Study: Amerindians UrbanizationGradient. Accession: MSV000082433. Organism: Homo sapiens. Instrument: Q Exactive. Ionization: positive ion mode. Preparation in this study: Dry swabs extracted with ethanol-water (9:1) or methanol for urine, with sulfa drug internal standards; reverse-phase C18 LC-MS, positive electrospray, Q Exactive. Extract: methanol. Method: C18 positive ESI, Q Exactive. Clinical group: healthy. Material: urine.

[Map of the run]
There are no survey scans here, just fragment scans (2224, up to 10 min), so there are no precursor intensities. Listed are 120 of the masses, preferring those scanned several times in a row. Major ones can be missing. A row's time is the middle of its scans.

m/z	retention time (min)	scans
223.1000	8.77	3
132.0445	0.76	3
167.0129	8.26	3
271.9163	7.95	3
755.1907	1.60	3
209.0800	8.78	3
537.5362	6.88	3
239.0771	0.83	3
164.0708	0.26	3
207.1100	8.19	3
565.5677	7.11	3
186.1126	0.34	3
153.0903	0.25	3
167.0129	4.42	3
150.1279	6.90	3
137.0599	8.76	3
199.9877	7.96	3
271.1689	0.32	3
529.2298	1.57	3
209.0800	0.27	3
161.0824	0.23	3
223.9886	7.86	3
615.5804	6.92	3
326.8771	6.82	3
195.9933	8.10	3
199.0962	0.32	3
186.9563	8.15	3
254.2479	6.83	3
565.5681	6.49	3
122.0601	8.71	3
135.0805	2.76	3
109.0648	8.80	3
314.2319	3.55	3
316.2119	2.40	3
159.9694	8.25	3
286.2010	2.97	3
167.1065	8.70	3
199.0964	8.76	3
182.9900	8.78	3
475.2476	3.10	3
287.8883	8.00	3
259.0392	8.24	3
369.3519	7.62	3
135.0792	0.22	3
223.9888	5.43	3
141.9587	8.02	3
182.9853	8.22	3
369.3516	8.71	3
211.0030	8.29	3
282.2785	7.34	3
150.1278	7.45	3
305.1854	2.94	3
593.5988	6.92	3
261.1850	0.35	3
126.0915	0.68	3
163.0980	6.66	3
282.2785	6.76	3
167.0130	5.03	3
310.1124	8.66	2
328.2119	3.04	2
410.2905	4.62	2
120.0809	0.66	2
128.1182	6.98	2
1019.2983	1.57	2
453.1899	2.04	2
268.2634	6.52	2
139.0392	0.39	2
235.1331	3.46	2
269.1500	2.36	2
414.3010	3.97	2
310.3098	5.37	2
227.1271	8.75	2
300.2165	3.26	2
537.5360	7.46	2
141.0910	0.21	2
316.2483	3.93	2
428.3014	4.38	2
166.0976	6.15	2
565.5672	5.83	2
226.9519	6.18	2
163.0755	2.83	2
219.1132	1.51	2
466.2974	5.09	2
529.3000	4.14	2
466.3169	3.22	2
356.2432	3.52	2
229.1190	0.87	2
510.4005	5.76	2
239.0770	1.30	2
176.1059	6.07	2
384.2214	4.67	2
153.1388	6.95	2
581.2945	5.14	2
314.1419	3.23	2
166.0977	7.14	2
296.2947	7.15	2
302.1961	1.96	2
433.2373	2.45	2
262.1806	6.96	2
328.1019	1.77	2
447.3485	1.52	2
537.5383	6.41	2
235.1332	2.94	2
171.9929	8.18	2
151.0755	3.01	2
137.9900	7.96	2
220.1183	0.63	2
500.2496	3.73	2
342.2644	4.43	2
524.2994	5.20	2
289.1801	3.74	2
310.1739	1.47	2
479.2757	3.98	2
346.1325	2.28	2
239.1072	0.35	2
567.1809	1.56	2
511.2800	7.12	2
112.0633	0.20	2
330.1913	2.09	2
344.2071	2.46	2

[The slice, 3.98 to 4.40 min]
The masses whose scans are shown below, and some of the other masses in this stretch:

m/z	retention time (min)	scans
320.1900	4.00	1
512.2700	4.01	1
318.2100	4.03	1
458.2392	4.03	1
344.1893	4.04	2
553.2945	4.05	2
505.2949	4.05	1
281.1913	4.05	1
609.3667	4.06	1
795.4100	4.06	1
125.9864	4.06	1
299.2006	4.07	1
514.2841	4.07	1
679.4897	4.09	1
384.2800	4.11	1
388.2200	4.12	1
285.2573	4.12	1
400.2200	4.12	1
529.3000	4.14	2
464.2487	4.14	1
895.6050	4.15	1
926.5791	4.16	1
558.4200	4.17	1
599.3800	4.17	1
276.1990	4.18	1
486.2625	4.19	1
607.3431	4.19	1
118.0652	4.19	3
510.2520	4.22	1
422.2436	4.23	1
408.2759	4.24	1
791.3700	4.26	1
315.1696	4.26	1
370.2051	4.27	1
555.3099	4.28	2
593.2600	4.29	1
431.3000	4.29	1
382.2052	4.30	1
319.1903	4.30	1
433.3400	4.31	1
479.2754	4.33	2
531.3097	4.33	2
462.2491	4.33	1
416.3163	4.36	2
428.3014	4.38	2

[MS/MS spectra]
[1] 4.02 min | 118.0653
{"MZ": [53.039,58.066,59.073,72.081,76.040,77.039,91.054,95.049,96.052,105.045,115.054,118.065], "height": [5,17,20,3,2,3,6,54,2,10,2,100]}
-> The ion is C8H8N+.

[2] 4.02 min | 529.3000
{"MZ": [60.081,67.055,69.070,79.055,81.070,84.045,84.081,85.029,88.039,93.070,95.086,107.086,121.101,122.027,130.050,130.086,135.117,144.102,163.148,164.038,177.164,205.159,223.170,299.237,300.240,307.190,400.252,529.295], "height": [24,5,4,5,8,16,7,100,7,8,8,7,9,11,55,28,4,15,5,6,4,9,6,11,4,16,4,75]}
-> Small ions: 163.148 C12H19+, 144.102 C7H14NO2+, 130.086 C6H12NO2+, 130.050 C5H8NO3+, 121.101 C9H13+, 107.086 C8H11+, 95.086 C7H11+, 93.070 C7H9+, 88.039 C3H6NO2+, 85.029 C4H5O2+, 84.081 C5H10N+, 84.045 C4H6NO+, 81.070 C6H9+, 79.055 C6H7+, 67.055 C5H7+, 60.081 C3H10N+.

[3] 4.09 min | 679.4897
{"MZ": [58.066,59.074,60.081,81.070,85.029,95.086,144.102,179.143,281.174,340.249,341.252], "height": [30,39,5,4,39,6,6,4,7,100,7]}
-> The ion is C38H67N2O8+. Class: Fatty Acyls.
Peaks: 58.066 C3H8N+ | 60.081 C3H10N+ | 85.029 C4H5O2+ | 95.086 C7H11+ | 144.102 C7H14NO2+ | 281.174 C16H25O4+ | 340.249 C19H34NO4+

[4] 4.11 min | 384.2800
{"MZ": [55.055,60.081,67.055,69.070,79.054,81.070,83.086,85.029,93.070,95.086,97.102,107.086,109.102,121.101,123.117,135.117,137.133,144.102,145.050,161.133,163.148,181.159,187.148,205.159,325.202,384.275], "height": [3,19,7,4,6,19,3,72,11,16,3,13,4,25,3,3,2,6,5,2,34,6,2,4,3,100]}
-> Small ions: 163.148 C12H19+, 144.102 C7H14NO2+, 121.101 C9H13+, 109.102 C8H13+, 107.086 C8H11+, 95.086 C7H11+, 93.070 C7H9+, 85.029 C4H5O2+, 81.070 C6H9+, 79.054 C6H7+, 69.070 C5H9+, 67.055 C5H7+, 60.081 C3H10N+.

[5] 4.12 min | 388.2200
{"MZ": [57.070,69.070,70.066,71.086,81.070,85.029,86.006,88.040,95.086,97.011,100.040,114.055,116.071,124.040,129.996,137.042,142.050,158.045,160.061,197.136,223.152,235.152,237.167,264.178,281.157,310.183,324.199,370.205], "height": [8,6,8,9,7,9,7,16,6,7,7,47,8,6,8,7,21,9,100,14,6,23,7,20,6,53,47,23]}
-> Small ions: 142.050 C6H8NO3+, 124.040 C6H6NO2+, 116.071 C5H10NO2+, 114.055 C5H8NO2+, 100.040 C4H6NO2+, 95.086 C7H11+, 88.040 C3H6NO2+, 85.029 C4H5O2+, 81.070 C6H9+, 71.086 C5H11+, 70.066 C4H8N+, 69.070 C5H9+, 57.070 C4H9+.

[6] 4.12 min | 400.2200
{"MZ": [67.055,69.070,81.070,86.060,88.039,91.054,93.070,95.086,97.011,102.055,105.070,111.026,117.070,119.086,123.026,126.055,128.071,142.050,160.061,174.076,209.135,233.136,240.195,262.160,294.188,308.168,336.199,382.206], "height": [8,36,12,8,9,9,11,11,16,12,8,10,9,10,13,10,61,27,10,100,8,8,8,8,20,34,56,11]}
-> Small ions: 142.050 C6H8NO3+, 128.071 C6H10NO2+, 126.055 C6H8NO2+, 119.086 C9H11+, 117.070 C9H9+, 105.070 C8H9+, 102.055 C4H8NO2+, 95.086 C7H11+, 93.070 C7H9+, 91.054 C7H7+, 88.039 C3H6NO2+, 86.060 C4H8NO+, 81.070 C6H9+, 69.070 C5H9+, 67.055 C5H7+.

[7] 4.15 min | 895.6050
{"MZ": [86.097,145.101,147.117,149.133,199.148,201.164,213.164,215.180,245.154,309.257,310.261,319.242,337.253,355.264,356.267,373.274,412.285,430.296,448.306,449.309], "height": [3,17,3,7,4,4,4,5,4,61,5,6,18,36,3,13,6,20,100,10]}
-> Ion formula probably C52H83N2O10+. Class: Steroids and steroid derivatives.
Peaks: 145.101 C11H13+ | 149.133 C11H17+ | 199.148 C15H19+ | 215.180 C16H23+ | 309.257 C23H33+ | 319.242 C24H31+ | 337.253 C24H33O+ | 355.264 C24H35O2+ | 373.274 C24H37O3+ | 412.285 C26H38NO3+ | 430.296 C26H40NO4+ | 448.306 C26H42NO5+

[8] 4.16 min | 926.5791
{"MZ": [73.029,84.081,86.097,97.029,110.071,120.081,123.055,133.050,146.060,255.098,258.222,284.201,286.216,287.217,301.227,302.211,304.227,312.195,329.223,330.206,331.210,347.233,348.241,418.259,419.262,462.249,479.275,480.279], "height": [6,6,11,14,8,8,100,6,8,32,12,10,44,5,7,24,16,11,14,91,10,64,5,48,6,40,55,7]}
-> Small ions: 123.055 C6H7N2O+, 120.081 C8H10N+, 110.071 C5H8N3+, 97.029 C5H5O2+, 86.097 C5H12N+, 84.081 C5H10N+, 73.029 C3H5O2+.

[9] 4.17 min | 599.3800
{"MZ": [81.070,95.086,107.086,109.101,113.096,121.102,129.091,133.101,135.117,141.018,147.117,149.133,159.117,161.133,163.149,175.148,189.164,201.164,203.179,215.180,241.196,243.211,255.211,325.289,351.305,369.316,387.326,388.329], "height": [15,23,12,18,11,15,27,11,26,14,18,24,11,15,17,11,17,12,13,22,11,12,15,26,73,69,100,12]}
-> C32H55O10+; most likely C32H54O10 as [M+H]+. No structure assigned. Class: Steroids and steroid derivatives.
Peaks: 81.070 C6H9+ | 95.086 C7H11+ | 107.086 C8H11+ | 109.101 C8H13+ | 113.096 C7H13O+ | 121.102 C9H13+ | 129.091 C7H13O2+ | 133.101 C10H13+ | 135.117 C10H15+ | 141.018 C6H5O4+ | 147.117 C11H15+ | 149.133 C11H17+ | 159.117 C12H15+ | 161.133 C12H17+ | 163.149 C12H19+ | 175.148 C13H19+ | 189.164 C14H21+ | 201.164 C15H21+ | 203.179 C15H23+ | 215.180 C16H23+ | 241.196 C18H25+ | 243.211 C18H27+ | 255.211 C19H27+ | 325.289 C24H37+ | 369.316 C26H41O+ | 387.326 C26H43O2+

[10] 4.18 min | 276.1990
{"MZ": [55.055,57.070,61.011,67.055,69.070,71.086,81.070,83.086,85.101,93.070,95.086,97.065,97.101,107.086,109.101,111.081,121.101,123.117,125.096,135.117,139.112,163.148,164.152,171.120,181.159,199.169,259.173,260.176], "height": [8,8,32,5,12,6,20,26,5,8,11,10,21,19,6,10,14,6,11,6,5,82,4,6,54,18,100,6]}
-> Candidate ion formulas, none certain: C14H30NO2S+ 0.88. The first would be C14H29NO2S as [M+H]+. Assuming C14H30NO2S+: peaks explained: 259.173 C14H27O2S+, 199.169 C12H23O2+, 181.159 C12H21O+, 171.120 C10H19S+, 163.148 C12H19+, 139.112 C9H15O+, 135.117 C10H15+, 125.096 C8H13O+, 123.117 C9H15+, 121.101 C9H13+, 111.081 C7H11O+, 109.101 C8H13+, 107.086 C8H11+, 97.101 C7H13+, 97.065 C6H9O+, 95.086 C7H11+, 93.070 C7H9+, 85.101 C6H13+, 83.086 C6H11+, 81.070 C6H9+, 71.086 C5H11+, 69.070 C5H9+, 67.055 C5H7+, 61.011 C2H5S+, 57.070 C4H9+, 55.055 C4H7+. Mass differences fit NH3 to 259.173.

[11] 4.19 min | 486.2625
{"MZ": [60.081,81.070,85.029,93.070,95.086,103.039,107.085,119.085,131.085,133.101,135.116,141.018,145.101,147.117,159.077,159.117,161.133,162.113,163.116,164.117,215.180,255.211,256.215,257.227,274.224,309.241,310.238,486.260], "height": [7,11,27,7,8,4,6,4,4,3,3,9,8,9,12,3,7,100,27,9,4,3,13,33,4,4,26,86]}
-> Ion formula probably C26H41KNO5+. Another ion of the same compound would help confirm this.
Peaks: 60.081 C3H10N+ | 81.070 C6H9+ | 85.029 C4H5O2+ | 93.070 C7H9+ | 95.086 C7H11+ | 107.085 C8H11+ | 141.018 C6H5O4+ | 145.101 C11H13+ | 147.117 C11H15+ | 161.133 C12H17+ | 162.113 C7H16NO3+ | 257.227 C19H29+ | 310.238 C18H32NO3+ (C8H9KO2 lost) | 486.260 precursor

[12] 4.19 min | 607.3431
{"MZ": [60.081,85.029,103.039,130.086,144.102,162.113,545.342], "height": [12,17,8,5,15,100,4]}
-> Candidate ion formulas, none certain: C28H51N2O12+ 0.43. Small ions: 162.113 C7H16NO3+, 144.102 C7H14NO2+, 103.039 C4H7O3+, 85.029 C4H5O2+, 60.081 C3H10N+.

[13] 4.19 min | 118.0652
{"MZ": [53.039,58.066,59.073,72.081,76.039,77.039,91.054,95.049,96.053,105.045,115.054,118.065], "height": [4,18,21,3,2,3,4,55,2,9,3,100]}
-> The ion is C8H8N+.

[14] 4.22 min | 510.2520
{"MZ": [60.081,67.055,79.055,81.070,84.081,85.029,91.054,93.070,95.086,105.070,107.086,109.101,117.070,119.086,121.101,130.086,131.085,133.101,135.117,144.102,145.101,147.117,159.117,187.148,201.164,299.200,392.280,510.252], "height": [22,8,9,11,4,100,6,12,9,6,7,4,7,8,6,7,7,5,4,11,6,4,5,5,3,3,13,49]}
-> Candidate ion formulas, none certain: C26H40NO7S+ 0.80. Assuming C26H40NO7S+: assigned ions: 392.280 C23H38NO4+, 187.148 C14H19+, 159.117 C12H15+, 145.101 C11H13+, 144.102 C7H14NO2+, 133.101 C10H13+, 131.085 C10H11+, 130.086 C6H12NO2+, 121.101 C9H13+, 119.086 C9H11+, 117.070 C9H9+, 109.101 C8H13+, 107.086 C8H11+, 105.070 C8H9+, 95.086 C7H11+, 93.070 C7H9+, 91.054 C7H7+, 85.029 C4H5O2+, 81.070 C6H9+, 79.055 C6H7+, 67.055 C5H7+, 60.081 C3H10N+.

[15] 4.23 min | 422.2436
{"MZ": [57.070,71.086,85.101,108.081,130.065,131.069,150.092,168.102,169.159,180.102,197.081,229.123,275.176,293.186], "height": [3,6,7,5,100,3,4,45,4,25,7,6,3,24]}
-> C25H32N3O3+; most likely C25H31N3O3 as [M+H]+. No structure assigned.
Peaks: 71.086 C5H11+ | 85.101 C6H13+ | 108.081 C7H10N+ | 130.065 C9H8N+ | 168.102 C9H14NO2+ | 180.102 C10H14NO2+ | 229.123 C15H17O2+ (C10H15N3O lost) | 293.186 C16H25N2O3+ (C9H7N lost)

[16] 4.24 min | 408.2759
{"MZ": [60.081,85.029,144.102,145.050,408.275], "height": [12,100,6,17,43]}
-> [M+H]+ of CAR 16:4;O, C23H37NO5 (rule-based lipid annotation). The places of the oxygens and of any double bond are not determined.
Peaks: 60.081 C3H10N+ | 85.029 C4H5O2+ | 144.102 C7H14NO2+ | 145.050 C6H9O4+ | 408.275 precursor

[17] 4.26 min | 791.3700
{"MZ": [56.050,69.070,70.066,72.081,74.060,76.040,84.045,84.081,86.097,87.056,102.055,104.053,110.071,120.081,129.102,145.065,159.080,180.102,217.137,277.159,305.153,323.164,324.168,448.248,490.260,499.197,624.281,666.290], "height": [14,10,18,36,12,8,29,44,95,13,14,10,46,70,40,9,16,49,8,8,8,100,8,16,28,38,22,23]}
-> Small ions: 129.102 C6H13N2O+, 120.081 C8H10N+, 110.071 C5H8N3+, 102.055 C4H8NO2+, 87.056 C3H7N2O+, 86.097 C5H12N+, 84.081 C5H10N+, 84.045 C4H6NO+, 76.040 C2H6NO2+, 74.060 C3H8NO+, 72.081 C4H10N+, 70.066 C4H8N+, 69.070 C5H9+, 56.050 C3H6N+.

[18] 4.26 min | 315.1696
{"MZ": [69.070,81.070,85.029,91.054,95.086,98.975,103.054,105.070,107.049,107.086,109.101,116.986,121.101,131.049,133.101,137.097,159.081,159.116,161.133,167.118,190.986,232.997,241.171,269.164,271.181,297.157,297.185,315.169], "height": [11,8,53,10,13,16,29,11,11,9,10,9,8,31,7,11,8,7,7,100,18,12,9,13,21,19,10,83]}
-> Candidate ion formulas, none certain: C18H23N2O3+ 0.82. The first would be C18H22N2O3 as [M+H]+. Assuming C18H23N2O3+: assigned product ions: 271.181 C17H23N2O+, 241.171 C16H21N2+, 167.118 C9H15N2O+, 161.133 C12H17+, 159.116 C12H15+, 159.081 C11H11O+, 137.097 C9H13O+, 133.101 C10H13+, 131.049 C9H7O+, 121.101 C9H13+, 109.101 C8H13+, 107.086 C8H11+, 107.049 C7H7O+, 105.070 C8H9+, 103.054 C8H7+, 95.086 C7H11+, 91.054 C7H7+, 85.029 C4H5O2+, 81.070 C6H9+, 69.070 C5H9+. Mass differences fit CO2 to 271.181, CH2O2 to 269.164.

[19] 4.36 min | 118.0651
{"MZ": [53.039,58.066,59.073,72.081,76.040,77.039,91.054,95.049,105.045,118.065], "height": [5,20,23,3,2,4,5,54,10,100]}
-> The ion is C8H8N+.

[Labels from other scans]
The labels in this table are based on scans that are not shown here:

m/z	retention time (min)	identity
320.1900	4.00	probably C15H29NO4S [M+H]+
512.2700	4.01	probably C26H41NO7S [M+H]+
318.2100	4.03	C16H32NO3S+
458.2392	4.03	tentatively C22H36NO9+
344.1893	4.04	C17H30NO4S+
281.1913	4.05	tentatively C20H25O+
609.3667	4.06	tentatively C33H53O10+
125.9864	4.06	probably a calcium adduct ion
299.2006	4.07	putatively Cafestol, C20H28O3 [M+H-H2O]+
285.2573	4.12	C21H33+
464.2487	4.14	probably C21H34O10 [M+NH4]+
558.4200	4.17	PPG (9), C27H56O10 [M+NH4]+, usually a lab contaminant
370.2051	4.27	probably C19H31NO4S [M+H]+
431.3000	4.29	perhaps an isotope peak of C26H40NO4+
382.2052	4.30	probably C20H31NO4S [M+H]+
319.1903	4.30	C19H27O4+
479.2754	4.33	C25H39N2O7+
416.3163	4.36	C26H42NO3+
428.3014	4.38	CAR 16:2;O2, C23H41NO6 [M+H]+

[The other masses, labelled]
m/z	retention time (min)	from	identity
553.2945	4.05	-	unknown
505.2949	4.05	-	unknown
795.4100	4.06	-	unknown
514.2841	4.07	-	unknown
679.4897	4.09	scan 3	C38H67N2O8+
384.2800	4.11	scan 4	unknown
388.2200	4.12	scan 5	unknown
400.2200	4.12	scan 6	unknown
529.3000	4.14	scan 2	unknown
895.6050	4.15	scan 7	tentatively C52H83N2O10+
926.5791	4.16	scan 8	unknown
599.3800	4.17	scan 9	probably C32H54O10 [M+H]+
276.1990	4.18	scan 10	unknown
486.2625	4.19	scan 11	tentatively C26H41KNO5+
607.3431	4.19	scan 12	unknown
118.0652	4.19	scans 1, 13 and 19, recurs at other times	probably C8H8N+ (perhaps background, or a peak's tail)
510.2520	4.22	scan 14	unknown
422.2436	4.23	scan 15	probably C25H31N3O3 [M+H]+
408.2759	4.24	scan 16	CAR 16:4;O, C23H37NO5 [M+H]+
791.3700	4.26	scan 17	unknown
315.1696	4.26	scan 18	unknown
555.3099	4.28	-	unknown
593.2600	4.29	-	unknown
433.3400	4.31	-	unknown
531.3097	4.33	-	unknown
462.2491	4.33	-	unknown